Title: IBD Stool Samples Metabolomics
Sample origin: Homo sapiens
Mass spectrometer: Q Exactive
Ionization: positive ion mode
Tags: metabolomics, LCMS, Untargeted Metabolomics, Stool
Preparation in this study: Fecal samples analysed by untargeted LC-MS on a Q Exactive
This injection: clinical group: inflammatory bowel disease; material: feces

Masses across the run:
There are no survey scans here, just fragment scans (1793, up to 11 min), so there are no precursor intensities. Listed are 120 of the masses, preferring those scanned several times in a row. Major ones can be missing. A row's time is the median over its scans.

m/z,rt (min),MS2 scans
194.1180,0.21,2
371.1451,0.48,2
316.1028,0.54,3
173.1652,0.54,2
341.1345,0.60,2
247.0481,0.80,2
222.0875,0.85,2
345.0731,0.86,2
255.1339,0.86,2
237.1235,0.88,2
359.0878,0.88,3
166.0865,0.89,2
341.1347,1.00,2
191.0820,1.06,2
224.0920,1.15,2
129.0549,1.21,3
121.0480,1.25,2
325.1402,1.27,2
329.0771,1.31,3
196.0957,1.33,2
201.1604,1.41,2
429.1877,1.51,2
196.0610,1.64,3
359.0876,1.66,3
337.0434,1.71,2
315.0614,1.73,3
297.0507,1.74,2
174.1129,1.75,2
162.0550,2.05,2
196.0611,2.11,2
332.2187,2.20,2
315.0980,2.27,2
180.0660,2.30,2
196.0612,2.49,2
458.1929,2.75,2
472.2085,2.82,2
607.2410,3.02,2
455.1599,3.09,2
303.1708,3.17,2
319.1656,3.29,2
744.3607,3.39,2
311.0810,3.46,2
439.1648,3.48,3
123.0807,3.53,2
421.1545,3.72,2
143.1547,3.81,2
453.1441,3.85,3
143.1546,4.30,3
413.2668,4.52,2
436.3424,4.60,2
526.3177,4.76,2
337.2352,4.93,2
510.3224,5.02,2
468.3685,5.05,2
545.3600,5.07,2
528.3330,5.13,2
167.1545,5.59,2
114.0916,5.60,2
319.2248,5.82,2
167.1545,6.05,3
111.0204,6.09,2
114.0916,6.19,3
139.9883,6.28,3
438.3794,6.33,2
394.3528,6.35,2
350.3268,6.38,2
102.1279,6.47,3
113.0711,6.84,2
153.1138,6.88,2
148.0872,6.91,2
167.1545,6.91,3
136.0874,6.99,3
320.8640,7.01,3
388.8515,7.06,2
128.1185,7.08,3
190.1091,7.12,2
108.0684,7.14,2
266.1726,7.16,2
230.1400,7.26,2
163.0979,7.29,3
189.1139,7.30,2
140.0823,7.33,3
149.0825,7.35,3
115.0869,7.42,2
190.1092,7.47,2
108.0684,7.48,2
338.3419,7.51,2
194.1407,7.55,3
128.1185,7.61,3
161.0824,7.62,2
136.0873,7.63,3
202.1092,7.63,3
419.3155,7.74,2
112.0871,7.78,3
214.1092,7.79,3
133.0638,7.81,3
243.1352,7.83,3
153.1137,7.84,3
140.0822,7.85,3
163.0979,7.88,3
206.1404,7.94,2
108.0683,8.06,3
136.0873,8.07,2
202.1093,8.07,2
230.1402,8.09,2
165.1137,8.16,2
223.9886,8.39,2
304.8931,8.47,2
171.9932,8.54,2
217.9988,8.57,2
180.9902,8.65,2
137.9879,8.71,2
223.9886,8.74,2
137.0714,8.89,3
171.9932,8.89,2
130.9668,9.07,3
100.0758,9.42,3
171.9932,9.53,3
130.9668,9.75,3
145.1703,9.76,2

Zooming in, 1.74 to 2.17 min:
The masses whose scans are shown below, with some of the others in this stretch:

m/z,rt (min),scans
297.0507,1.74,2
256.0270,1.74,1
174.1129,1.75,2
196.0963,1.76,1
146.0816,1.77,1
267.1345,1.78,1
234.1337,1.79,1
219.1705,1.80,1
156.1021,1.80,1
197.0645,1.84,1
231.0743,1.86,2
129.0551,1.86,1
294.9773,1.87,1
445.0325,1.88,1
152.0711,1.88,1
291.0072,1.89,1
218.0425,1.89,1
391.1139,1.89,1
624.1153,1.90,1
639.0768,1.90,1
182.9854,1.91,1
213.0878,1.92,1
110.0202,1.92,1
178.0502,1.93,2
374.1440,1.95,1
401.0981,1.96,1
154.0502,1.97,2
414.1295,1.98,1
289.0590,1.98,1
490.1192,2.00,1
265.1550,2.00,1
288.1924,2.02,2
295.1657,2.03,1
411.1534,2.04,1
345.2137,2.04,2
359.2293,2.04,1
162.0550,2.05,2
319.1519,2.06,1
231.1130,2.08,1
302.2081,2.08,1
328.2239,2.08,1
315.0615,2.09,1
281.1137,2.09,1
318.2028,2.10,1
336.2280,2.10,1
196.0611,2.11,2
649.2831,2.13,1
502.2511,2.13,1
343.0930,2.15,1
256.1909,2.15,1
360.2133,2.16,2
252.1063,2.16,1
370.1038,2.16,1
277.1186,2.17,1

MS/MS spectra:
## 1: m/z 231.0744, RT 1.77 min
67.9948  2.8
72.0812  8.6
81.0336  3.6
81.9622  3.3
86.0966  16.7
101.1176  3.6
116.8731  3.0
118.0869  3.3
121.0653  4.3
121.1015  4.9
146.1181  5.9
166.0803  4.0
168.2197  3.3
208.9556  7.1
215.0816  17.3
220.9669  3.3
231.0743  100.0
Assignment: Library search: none. No confident formula. By mass alone: 121.0653 C8H9O+, 118.0869 C5H12NO2+, 81.0336 C5H5O+, 72.0812 C4H10N+.

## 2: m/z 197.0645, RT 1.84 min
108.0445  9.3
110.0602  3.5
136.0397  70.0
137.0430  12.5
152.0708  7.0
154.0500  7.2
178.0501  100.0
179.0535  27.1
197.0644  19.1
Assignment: [M+H]+ of C9H9NO4, probably N-Acetyl Mesalazine, CC(=O)Nc1ccc(O)c(C(=O)O)c1. The selected precursor is its M+1 isotope peak.

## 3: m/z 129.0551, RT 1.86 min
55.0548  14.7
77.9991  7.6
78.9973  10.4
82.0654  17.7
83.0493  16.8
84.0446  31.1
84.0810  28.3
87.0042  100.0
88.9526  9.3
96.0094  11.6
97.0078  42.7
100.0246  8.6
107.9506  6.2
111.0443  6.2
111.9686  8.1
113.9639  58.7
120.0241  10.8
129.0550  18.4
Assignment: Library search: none. No confident formula. Precursor loses CH2O2 to 83.0493, C2H2O3 to 55.0548. By mass alone: 111.0443 C6H7O2+, 84.0446 C4H6NO+, 83.0493 C5H7O+, 55.0548 C4H7+. Commonly read as 84.0446 (glutamate or glutamine fragment), though other structures fit.

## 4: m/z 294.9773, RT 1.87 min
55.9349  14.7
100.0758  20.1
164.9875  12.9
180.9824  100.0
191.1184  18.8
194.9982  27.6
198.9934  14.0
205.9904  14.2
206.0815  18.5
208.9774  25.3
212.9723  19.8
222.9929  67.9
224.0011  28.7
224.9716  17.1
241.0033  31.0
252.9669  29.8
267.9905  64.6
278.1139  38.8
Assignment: Probably not a sample metabolite as such: iron adduct ion, FeC10H9NO6+.

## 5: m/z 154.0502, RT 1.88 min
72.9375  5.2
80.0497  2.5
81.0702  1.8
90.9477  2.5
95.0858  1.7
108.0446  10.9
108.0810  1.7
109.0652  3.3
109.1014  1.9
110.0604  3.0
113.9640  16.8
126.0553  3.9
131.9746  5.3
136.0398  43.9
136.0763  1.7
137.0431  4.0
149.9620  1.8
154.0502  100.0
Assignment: Ion C7H8NO3+, likely [M+H]+ of C7H7NO3; structure open. Likely class: Benzene and substituted derivatives.
Peak assignments: m/z 80.0497 C5H6N+ loss of C2H2O3; m/z 108.0446 C6H6NO+ loss of CH2O2; m/z 110.0604 C6H8NO+ loss of CO2; m/z 126.0553 C6H8NO2+ loss of CO; m/z 136.0398 C7H6NO2+ loss of H2O; m/z 154.0502 C7H8NO3+ precursor
Structure candidates for C7H7NO3 [M+H]+, most likely first: 5-Aminosalicylic acid, Nc1ccc(O)c(C(=O)O)c1 31%; Iso-maleimycin, O=C1NC(=O)C2=C1CC(O)C2 6%; 2-Amino-5-hydroxybenzoic acid, Nc1ccc(O)cc1C(=O)O 6%; 3-Hydroxyanthranilic acid, Nc1c(O)cccc1C(=O)O 6%; none of these 51%

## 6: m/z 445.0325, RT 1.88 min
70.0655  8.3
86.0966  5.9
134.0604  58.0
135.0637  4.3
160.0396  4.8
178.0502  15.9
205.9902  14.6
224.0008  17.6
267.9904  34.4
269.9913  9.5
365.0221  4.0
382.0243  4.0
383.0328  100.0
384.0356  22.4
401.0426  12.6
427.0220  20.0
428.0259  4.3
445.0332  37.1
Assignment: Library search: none. No confident formula. Precursor loses H2O to 427.0220, CO2 to 401.0426. By mass alone: 86.0966 C5H12N+, 70.0655 C4H8N+.

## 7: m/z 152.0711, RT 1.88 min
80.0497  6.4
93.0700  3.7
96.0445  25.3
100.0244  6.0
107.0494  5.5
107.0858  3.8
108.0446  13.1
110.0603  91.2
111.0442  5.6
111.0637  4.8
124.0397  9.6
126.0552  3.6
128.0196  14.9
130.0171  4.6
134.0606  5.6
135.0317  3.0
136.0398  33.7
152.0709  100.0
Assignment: Ion C8H10NO2+, likely [M+H]+ of C8H9NO2; structure open.
Peak assignments: m/z 80.0497 C5H6N+ loss of C3H4O2; m/z 93.0700 C7H9+ loss of CHNO2; m/z 96.0445 C5H6NO+ loss of C3H4O; m/z 107.0494 C7H7O+ loss of CH3NO; m/z 108.0446 C6H6NO+ loss of C2H4O; m/z 110.0603 C6H8NO+ loss of C2H2O; m/z 111.0442 C6H7O2+ loss of C2H3N; m/z 124.0397 C6H6NO2+ loss of C2H4; m/z 134.0606 C8H8NO+ loss of H2O; m/z 136.0398 C7H6NO2+ loss of CH4; m/z 152.0709 C8H10NO2+ precursor
Structure candidates for C8H9NO2 [M+H]+, most likely first: Acetaminophen, CC(=O)Nc1ccc(O)cc1 26%; 1-(5-amino-2-hydroxyphenyl)ethanone, CC(=O)c1cc(N)ccc1O 4%; none of these 70%

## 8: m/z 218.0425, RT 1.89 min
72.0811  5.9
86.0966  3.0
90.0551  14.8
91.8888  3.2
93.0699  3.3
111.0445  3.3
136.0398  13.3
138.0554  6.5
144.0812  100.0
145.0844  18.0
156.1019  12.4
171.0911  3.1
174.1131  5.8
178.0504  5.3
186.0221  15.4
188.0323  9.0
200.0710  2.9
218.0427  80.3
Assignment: Ion formula C9H9NNaO4+; adduct and structure open. Another ion of the same compound would help confirm this. Some main peaks are unassigned, so the spectrum may be mixed.

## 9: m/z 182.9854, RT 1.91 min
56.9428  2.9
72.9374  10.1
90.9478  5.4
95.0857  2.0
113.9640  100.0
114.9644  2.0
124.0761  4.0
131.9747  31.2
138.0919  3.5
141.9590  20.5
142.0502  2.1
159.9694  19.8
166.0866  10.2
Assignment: Reads as inorganic or metal-containing ion.

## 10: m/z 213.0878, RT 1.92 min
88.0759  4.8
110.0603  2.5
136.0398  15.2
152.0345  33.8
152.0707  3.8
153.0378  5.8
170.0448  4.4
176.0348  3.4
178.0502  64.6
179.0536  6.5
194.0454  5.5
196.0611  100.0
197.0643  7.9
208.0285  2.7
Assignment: [M+NH4]+ of C9H9NO4, probably N-Acetyl Mesalazine, CC(=O)Nc1ccc(O)c(C(=O)O)c1. Likely class: Benzene and substituted derivatives.
Peak assignments: m/z 88.0759 C4H10NO+ loss of C5H3NO3; m/z 136.0398 C7H6NO2+ loss of C2H7NO2; m/z 152.0345 C7H6NO3+ loss of C2H7NO; m/z 170.0448 C7H8NO4+ loss of C2H5N; m/z 178.0502 C9H8NO3+ loss of H2O + NH3; m/z 196.0611 C9H10NO4+ loss of NH3
Structure candidates for C9H9NO4 [M+NH4]+, most likely first: N-Acetyl Mesalazine, CC(=O)Nc1ccc(O)c(C(=O)O)c1 84%; 5-acetyl-2-amino-4-hydroxybenzoic acid, CC(=O)c1cc(C(=O)O)c(N)cc1O 3%; none of these 13%

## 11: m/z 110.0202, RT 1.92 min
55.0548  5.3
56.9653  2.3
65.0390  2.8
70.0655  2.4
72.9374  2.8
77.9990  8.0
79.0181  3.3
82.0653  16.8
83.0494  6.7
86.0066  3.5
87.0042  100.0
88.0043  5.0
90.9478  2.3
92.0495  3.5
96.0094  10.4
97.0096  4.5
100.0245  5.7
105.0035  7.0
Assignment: Reads as inorganic or metal-containing ion.

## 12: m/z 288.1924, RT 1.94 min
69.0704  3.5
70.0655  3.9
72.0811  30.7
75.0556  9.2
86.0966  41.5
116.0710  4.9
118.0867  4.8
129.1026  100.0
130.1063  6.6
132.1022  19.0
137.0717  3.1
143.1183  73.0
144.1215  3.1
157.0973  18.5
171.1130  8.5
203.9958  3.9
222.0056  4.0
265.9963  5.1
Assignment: Ion C13H26N3O4+, likely [M+H]+ of C13H25N3O4; structure open. Likely class: Carboxylic acids and derivatives.
Peak assignments: m/z 72.0811 C4H10N+; m/z 75.0556 C2H7N2O+; m/z 86.0966 C5H12N+; m/z 116.0710 C5H10NO2+ loss of C8H16N2O2; m/z 118.0867 C5H12NO2+ loss of C8H14N2O2; m/z 129.1026 C6H13N2O+ loss of C7H13NO3; m/z 132.1022 C6H14NO2+ loss of C7H12N2O2; m/z 143.1183 C7H15N2O+ loss of C6H11NO3; m/z 157.0973 C7H13N2O2+ loss of C6H13NO2; m/z 171.1130 C8H15N2O2+ loss of C5H11NO2
Structure candidates for C13H25N3O4 [M+H]+, most likely first: Gly-Val-Leu, CC(C)CC(NC(=O)C(NC(=O)CN)C(C)C)C(=O)O 32%; Gly-Val-Ile, CCC(C)C(NC(=O)C(NC(=O)CN)C(C)C)C(=O)O 7%; none of these 61%

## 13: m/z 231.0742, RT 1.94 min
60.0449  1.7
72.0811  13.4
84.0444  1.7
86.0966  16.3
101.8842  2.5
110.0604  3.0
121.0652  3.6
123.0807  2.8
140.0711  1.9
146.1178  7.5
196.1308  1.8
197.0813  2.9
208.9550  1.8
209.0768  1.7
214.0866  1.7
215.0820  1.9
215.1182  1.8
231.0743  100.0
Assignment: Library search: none. No confident formula. By mass alone: 140.0711 C7H10NO2+, 123.0807 C8H11O+, 121.0652 C8H9O+, 110.0604 C6H8NO+, 84.0444 C4H6NO+, 72.0811 C4H10N+, 60.0449 C2H6NO+.

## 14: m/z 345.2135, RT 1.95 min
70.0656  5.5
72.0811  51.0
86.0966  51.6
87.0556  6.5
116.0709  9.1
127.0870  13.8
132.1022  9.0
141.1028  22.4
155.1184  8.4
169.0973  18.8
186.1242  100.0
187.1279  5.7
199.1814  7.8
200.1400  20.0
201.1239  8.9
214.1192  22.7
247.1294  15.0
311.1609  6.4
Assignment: Ion C15H29N4O5+, likely [M+H]+ of C15H28N4O5; structure open.
Peak assignments: m/z 70.0656 C4H8N+; m/z 72.0811 C4H10N+; m/z 86.0966 C5H12N+; m/z 87.0556 C3H7N2O+; m/z 116.0709 C5H10NO2+; m/z 127.0870 C6H11N2O+; m/z 132.1022 C6H14NO2+; m/z 141.1028 C7H13N2O+; m/z 155.1184 C8H15N2O+ loss of C7H14N2O4; m/z 169.0973 C8H13N2O2+ loss of C7H16N2O3; m/z 186.1242 C8H16N3O2+ loss of C7H13NO3; m/z 199.1814 C11H23N2O+ loss of C4H6N2O4; m/z 200.1400 C9H18N3O2+ loss of C6H11NO3; m/z 201.1239 C9H17N2O3+ loss of C6H12N2O2; m/z 214.1192 C9H16N3O3+ loss of C6H13NO2; m/z 247.1294 C10H19N2O5+ loss of C5H10N2
Structure candidates for C15H28N4O5 [M+H]+, most likely first: Asn-Val-Ile, CCC(C)C(NC(=O)C(NC(=O)C(N)CC(N)=O)C(C)C)C(=O)O 11%; Asn-Val-Leu, CC(C)CC(NC(=O)C(NC(=O)C(N)CC(N)=O)C(C)C)C(=O)O 5%; none of these 84%

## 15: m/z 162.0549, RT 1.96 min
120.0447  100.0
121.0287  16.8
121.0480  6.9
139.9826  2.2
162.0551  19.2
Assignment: Ion formula C9H8NO2+; adduct and structure open.
Peak assignments: m/z 120.0447 C7H6NO+ loss of C2H2O; m/z 121.0287 C7H5O2+ loss of C2H3N; m/z 162.0551 C9H8NO2+ precursor

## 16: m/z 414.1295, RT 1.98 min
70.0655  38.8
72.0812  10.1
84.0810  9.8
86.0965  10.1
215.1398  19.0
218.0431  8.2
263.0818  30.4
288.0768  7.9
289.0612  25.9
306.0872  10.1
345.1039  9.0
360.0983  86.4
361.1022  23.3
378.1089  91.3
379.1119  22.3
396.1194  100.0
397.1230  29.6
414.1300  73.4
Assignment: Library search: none. Candidate ion formulas, none certain: C20H20N3O7+, score 0.83. Top candidate: [M+H]+ of C20H19N3O7. Under C20H20N3O7+: peaks explained: 396.1194 C20H18N3O6+, 378.1089 C20H16N3O5+, 360.0983 C20H14N3O4+, 306.0872 C17H12N3O3+, 289.0612 C17H9N2O3+, 288.0768 C17H10N3O2+, 263.0818 C16H11N2O2+, 86.0965 C5H12N+, 84.0810 C5H10N+, 72.0812 C4H10N+, 70.0655 C4H8N+. Precursor loses H2O to 396.1194, 2 H2O to 378.1089, 3 H2O to 360.0983.

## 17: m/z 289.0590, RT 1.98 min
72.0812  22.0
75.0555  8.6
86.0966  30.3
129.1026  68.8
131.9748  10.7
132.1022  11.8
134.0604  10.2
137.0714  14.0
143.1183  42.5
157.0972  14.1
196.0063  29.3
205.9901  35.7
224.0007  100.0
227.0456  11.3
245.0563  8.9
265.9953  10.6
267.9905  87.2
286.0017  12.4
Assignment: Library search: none. No confident formula. By mass alone: 157.0972 C7H13N2O2+, 137.0714 C7H9N2O+, 129.1026 C6H13N2O+, 86.0966 C5H12N+, 75.0555 C2H7N2O+, 72.0812 C4H10N+. Commonly read as 86.0966 (leucine or isoleucine immonium), though other structures fit.

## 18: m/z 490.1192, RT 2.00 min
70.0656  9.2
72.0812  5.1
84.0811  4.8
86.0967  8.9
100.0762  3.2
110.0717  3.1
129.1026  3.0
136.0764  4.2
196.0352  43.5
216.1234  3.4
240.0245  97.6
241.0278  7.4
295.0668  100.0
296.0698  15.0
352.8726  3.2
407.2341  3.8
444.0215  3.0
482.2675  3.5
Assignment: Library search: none. No confident formula. By mass alone: 86.0967 C5H12N+, 72.0812 C4H10N+, 70.0656 C4H8N+.

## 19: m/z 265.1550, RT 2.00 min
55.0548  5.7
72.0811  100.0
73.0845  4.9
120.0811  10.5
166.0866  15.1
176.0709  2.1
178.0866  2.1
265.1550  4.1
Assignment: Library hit: Valylphenylalanine; C14H20N2O3; [M+H]+; CC(C)C(N)C(=O)NC(Cc1ccccc1)C(=O)O. No standard was run, so an isomer is possible. (Carboxylic acids and derivatives).
Peak assignments: m/z 55.0548 C4H7+; m/z 72.0811 C4H10N+ valine immonium; m/z 120.0811 C8H10N+ phenylalanine immonium; m/z 166.0866 C9H12NO2+ loss of C5H9NO; m/z 265.1550 C14H21N2O3+ precursor

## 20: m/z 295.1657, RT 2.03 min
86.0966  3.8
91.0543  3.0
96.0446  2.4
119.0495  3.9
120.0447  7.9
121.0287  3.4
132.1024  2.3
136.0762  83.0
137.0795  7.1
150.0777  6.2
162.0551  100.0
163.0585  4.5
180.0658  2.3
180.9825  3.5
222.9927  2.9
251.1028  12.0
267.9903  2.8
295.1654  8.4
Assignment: Tentatively H-Tyr-Leu-OH, CC(C)CC(NC(=O)C(N)Cc1ccc(O)cc1)C(=O)O or a related isomer (C15H22N2O4, [M+H]+). Likely class: Carboxylic acids and derivatives.
Peak assignments: m/z 120.0447 C7H6NO+ loss of C8H17NO3; m/z 136.0762 C8H10NO+ loss of C7H13NO3; m/z 162.0551 C9H8NO2+ loss of C6H15NO2; m/z 251.1028 C12H15N2O4+ loss of C3H8; m/z 295.1654 C15H23N2O4+ precursor

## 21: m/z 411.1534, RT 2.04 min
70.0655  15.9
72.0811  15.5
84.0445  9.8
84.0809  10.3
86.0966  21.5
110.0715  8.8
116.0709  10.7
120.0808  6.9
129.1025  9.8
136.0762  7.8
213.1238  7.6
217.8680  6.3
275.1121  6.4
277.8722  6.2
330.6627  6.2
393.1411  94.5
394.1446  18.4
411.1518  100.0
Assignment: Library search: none. Candidate ion formulas, none certain: C20H22F3N2O4+, score 0.77; C20H24N2NaO6+, score 0.12; C15H28N2O9P+, score 0.09. Top candidate: [M+H]+ of C20H21F3N2O4. Under C20H22F3N2O4+: assigned product ions: 393.1411 C20H20F3N2O3+, 213.1238 C10H17N2O3+, 129.1025 C6H13N2O+, 120.0808 C8H10N+, 116.0709 C5H10NO2+, 86.0966 C5H12N+, 84.0809 C5H10N+, 84.0445 C4H6NO+, 72.0811 C4H10N+, 70.0655 C4H8N+.

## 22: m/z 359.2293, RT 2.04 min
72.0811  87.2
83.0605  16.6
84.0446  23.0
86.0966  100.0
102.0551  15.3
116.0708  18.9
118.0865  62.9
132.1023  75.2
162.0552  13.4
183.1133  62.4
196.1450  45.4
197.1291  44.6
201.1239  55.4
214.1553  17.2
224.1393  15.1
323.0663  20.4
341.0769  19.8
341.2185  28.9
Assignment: Tentatively Gln-Val-Leu, CC(C)CC(NC(=O)C(NC(=O)C(N)CCC(N)=O)C(C)C)C(=O)O or a related isomer (C16H30N4O5, [M+H]+).
Peak assignments: m/z 72.0811 C4H10N+; m/z 83.0605 C4H7N2+; m/z 84.0446 C4H6NO+; m/z 86.0966 C5H12N+; m/z 102.0551 C4H8NO2+; m/z 116.0708 C5H10NO2+; m/z 118.0865 C5H12NO2+; m/z 132.1023 C6H14NO2+; m/z 162.0552 C9H8NO2+; m/z 183.1133 C9H15N2O2+ loss of C7H16N2O3; m/z 196.1450 C10H18N3O+ loss of C6H13NO4; m/z 197.1291 C10H17N2O2+ loss of C6H14N2O3; m/z 201.1239 C9H17N2O3+ loss of C7H14N2O2; m/z 214.1553 C10H20N3O2+ loss of C6H11NO3; m/z 224.1393 C11H18N3O2+ loss of C5H13NO3; m/z 341.2185 C16H29N4O4+ loss of H2O
Structure candidates for C16H30N4O5 [M+H]+, most likely first: Gln-Val-Leu, CC(C)CC(NC(=O)C(NC(=O)C(N)CCC(N)=O)C(C)C)C(=O)O 33%; Gln-Val-Ile, CCC(C)C(NC(=O)C(NC(=O)C(N)CCC(N)=O)C(C)C)C(=O)O 12%; none of these 55%

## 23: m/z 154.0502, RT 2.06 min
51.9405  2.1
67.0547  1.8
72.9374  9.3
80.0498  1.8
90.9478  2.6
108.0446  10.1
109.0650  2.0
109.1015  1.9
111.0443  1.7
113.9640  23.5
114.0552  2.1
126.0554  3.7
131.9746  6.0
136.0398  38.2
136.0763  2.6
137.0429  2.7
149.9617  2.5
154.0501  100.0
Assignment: Ion formula C7H8NO3+; adduct and structure open. Likely class: Benzene and substituted derivatives. May be an in-source fragment.
Peak assignments: m/z 67.0547 C5H7+ loss of C2HNO3; m/z 80.0498 C5H6N+ loss of C2H2O3; m/z 108.0446 C6H6NO+ loss of CH2O2; m/z 111.0443 C6H7O2+ loss of HNCO; m/z 126.0554 C6H8NO2+ loss of CO; m/z 136.0398 C7H6NO2+ loss of H2O; m/z 154.0501 C7H8NO3+ precursor

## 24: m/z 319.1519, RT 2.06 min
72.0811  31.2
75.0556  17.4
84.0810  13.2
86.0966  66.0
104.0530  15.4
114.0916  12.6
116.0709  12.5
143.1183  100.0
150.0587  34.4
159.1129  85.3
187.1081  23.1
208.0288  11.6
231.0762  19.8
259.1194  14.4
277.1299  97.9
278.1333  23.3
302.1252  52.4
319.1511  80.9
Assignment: Best ion formula, uncertain: C14H19N6O3+. This scan alone may not settle the call.
Peak assignments: m/z 72.0811 C4H10N+; m/z 75.0556 C2H7N2O+; m/z 84.0810 C5H10N+; m/z 86.0966 C5H12N+; m/z 114.0916 C6H12NO+; m/z 116.0709 C5H10NO2+; m/z 143.1183 C7H15N2O+ loss of C7H4N4O2; m/z 159.1129 C7H15N2O2+ loss of C7H4N4O; m/z 187.1081 C8H15N2O3+ loss of C6H4N4; m/z 231.0762 C12H11N2O3+ loss of C2H8N4; m/z 259.1194 C13H15N4O2+ loss of CH4N2O; m/z 277.1299 C13H17N4O3+ loss of CH2N2; m/z 302.1252 C14H16N5O3+ loss of NH3; m/z 319.1511 C14H19N6O3+ precursor

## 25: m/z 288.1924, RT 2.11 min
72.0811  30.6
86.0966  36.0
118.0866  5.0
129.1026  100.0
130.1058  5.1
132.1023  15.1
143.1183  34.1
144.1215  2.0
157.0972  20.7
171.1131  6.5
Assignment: Ion C13H26N3O4+, likely [M+H]+ of C13H25N3O4; structure open. Likely class: Carboxylic acids and derivatives.
Peak assignments: m/z 72.0811 C4H10N+; m/z 86.0966 C5H12N+; m/z 118.0866 C5H12NO2+ loss of C8H14N2O2; m/z 129.1026 C6H13N2O+ loss of C7H13NO3; m/z 132.1023 C6H14NO2+ loss of C7H12N2O2; m/z 143.1183 C7H15N2O+ loss of C6H11NO3; m/z 157.0972 C7H13N2O2+ loss of C6H13NO2; m/z 171.1131 C8H15N2O2+ loss of C5H11NO2
Structure candidates for C13H25N3O4 [M+H]+, most likely first: Gly-Val-Leu, CC(C)CC(NC(=O)C(NC(=O)CN)C(C)C)C(=O)O 32%; Gly-Val-Ile, CCC(C)C(NC(=O)C(NC(=O)CN)C(C)C)C(=O)O 7%; none of these 61%

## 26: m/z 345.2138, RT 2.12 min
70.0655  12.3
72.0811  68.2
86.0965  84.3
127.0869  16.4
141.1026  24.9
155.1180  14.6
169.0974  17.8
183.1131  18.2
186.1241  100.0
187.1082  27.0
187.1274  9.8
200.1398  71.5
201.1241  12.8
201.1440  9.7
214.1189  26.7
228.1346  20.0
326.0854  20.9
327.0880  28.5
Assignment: Ion C15H29N4O5+, likely [M+H]+ of C15H28N4O5; structure open.
Peak assignments: m/z 70.0655 C4H8N+; m/z 72.0811 C4H10N+; m/z 86.0965 C5H12N+; m/z 127.0869 C6H11N2O+; m/z 141.1026 C7H13N2O+; m/z 155.1180 C8H15N2O+ loss of C7H14N2O4; m/z 169.0974 C8H13N2O2+ loss of C7H16N2O3; m/z 183.1131 C9H15N2O2+ loss of C6H14N2O3; m/z 186.1241 C8H16N3O2+ loss of C7H13NO3; m/z 187.1082 C8H15N2O3+ loss of C7H14N2O2; m/z 200.1398 C9H18N3O2+ loss of C6H11NO3; m/z 201.1241 C9H17N2O3+ loss of C6H12N2O2; m/z 214.1189 C9H16N3O3+ loss of C6H13NO2; m/z 228.1346 C10H18N3O3+ loss of C5H11NO2

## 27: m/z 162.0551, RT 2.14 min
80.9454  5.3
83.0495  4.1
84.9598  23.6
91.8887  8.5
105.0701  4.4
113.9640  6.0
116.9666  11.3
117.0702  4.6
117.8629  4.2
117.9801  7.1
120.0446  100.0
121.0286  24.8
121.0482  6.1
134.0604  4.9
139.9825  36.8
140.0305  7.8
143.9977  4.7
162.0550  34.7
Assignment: [M+H-H2O]+ of C9H9NO3, probably 4-Acetamidobenzoic acid, CC(=O)Nc1ccc(C(=O)O)cc1.
Peak assignments: m/z 120.0446 C7H6NO+ loss of C2H2O; m/z 121.0286 C7H5O2+ loss of C2H3N; m/z 134.0604 C8H8NO+ loss of CO; m/z 162.0550 C9H8NO2+ precursor
Structure candidates for C9H9NO3 [M+H-H2O]+, most likely first: 4-Acetamidobenzoic acid, CC(=O)Nc1ccc(C(=O)O)cc1 75%; N-Acetylanthranilic acid, CC(=O)Nc1ccccc1C(=O)O 4%; none of these 21%

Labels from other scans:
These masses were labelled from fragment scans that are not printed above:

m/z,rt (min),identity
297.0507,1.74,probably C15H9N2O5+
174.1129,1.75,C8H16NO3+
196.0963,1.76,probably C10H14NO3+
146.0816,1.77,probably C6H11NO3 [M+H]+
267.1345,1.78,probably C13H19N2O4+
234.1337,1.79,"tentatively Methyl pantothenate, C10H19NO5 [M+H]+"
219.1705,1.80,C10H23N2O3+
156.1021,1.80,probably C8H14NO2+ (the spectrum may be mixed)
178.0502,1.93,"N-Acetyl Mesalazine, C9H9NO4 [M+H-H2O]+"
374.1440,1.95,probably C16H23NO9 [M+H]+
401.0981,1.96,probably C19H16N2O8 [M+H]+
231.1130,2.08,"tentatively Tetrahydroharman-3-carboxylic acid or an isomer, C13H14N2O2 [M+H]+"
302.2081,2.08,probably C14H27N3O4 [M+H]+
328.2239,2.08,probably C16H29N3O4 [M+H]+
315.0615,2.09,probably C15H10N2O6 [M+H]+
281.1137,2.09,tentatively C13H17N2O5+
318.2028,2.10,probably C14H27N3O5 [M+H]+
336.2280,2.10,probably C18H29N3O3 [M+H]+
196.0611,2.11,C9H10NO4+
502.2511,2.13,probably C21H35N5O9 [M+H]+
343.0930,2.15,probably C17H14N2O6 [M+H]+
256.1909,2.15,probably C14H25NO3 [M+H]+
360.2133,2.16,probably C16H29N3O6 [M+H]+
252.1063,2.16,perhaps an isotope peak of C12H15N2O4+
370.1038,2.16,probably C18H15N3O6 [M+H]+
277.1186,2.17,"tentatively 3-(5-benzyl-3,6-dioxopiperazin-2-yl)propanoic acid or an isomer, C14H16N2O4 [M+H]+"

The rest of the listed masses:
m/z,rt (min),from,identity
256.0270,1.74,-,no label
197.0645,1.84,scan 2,perhaps an isotope peak of C9H10NO4+
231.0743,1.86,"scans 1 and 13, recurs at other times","no label (perhaps background, or a peak's tail)"
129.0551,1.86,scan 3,no label
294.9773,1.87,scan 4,probably an iron adduct ion
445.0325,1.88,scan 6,no label
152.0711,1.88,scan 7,probably C8H9NO2 [M+H]+
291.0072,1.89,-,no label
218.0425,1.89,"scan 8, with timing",probably [M+Na]+ of the molecule that gives 213.0878 (likely N-Acetyl Mesalazine)
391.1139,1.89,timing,probably [2M+H]+ of the molecule that gives 213.0878 (likely N-Acetyl Mesalazine)
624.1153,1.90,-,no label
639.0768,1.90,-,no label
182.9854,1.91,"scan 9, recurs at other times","probably an inorganic or metal-containing ion (perhaps background, or a peak's tail)"
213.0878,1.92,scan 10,"likely N-Acetyl Mesalazine, C9H9NO4 [M+NH4]+"
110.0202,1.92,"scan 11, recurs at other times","probably an inorganic or metal-containing ion (perhaps background, or a peak's tail)"
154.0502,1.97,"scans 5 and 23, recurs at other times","probably C7H7NO3 [M+H]+ (perhaps background, or a peak's tail)"
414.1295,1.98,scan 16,no label
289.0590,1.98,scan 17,no label
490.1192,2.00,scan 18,no label
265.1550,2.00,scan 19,"putatively Valylphenylalanine, C14H20N2O3 [M+H]+"
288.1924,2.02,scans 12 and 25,probably C13H25N3O4 [M+H]+
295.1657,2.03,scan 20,"tentatively H-Tyr-Leu-OH or an isomer, C15H22N2O4 [M+H]+"
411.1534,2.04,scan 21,no label
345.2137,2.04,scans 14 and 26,probably C15H28N4O5 [M+H]+
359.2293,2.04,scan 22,"tentatively Gln-Val-Leu or an isomer, C16H30N4O5 [M+H]+"
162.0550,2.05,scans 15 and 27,"likely 4-Acetamidobenzoic acid, C9H9NO3 [M+H-H2O]+"
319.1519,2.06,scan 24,tentatively C14H19N6O3+
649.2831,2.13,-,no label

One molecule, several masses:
- At 1.92 min, 3 masses probably come from one molecule, likely N-Acetyl Mesalazine (C9H9NO4): 213.0878 [M+NH4]+, 218.0425 [M+Na]+ and 391.1139 [2M+H]+.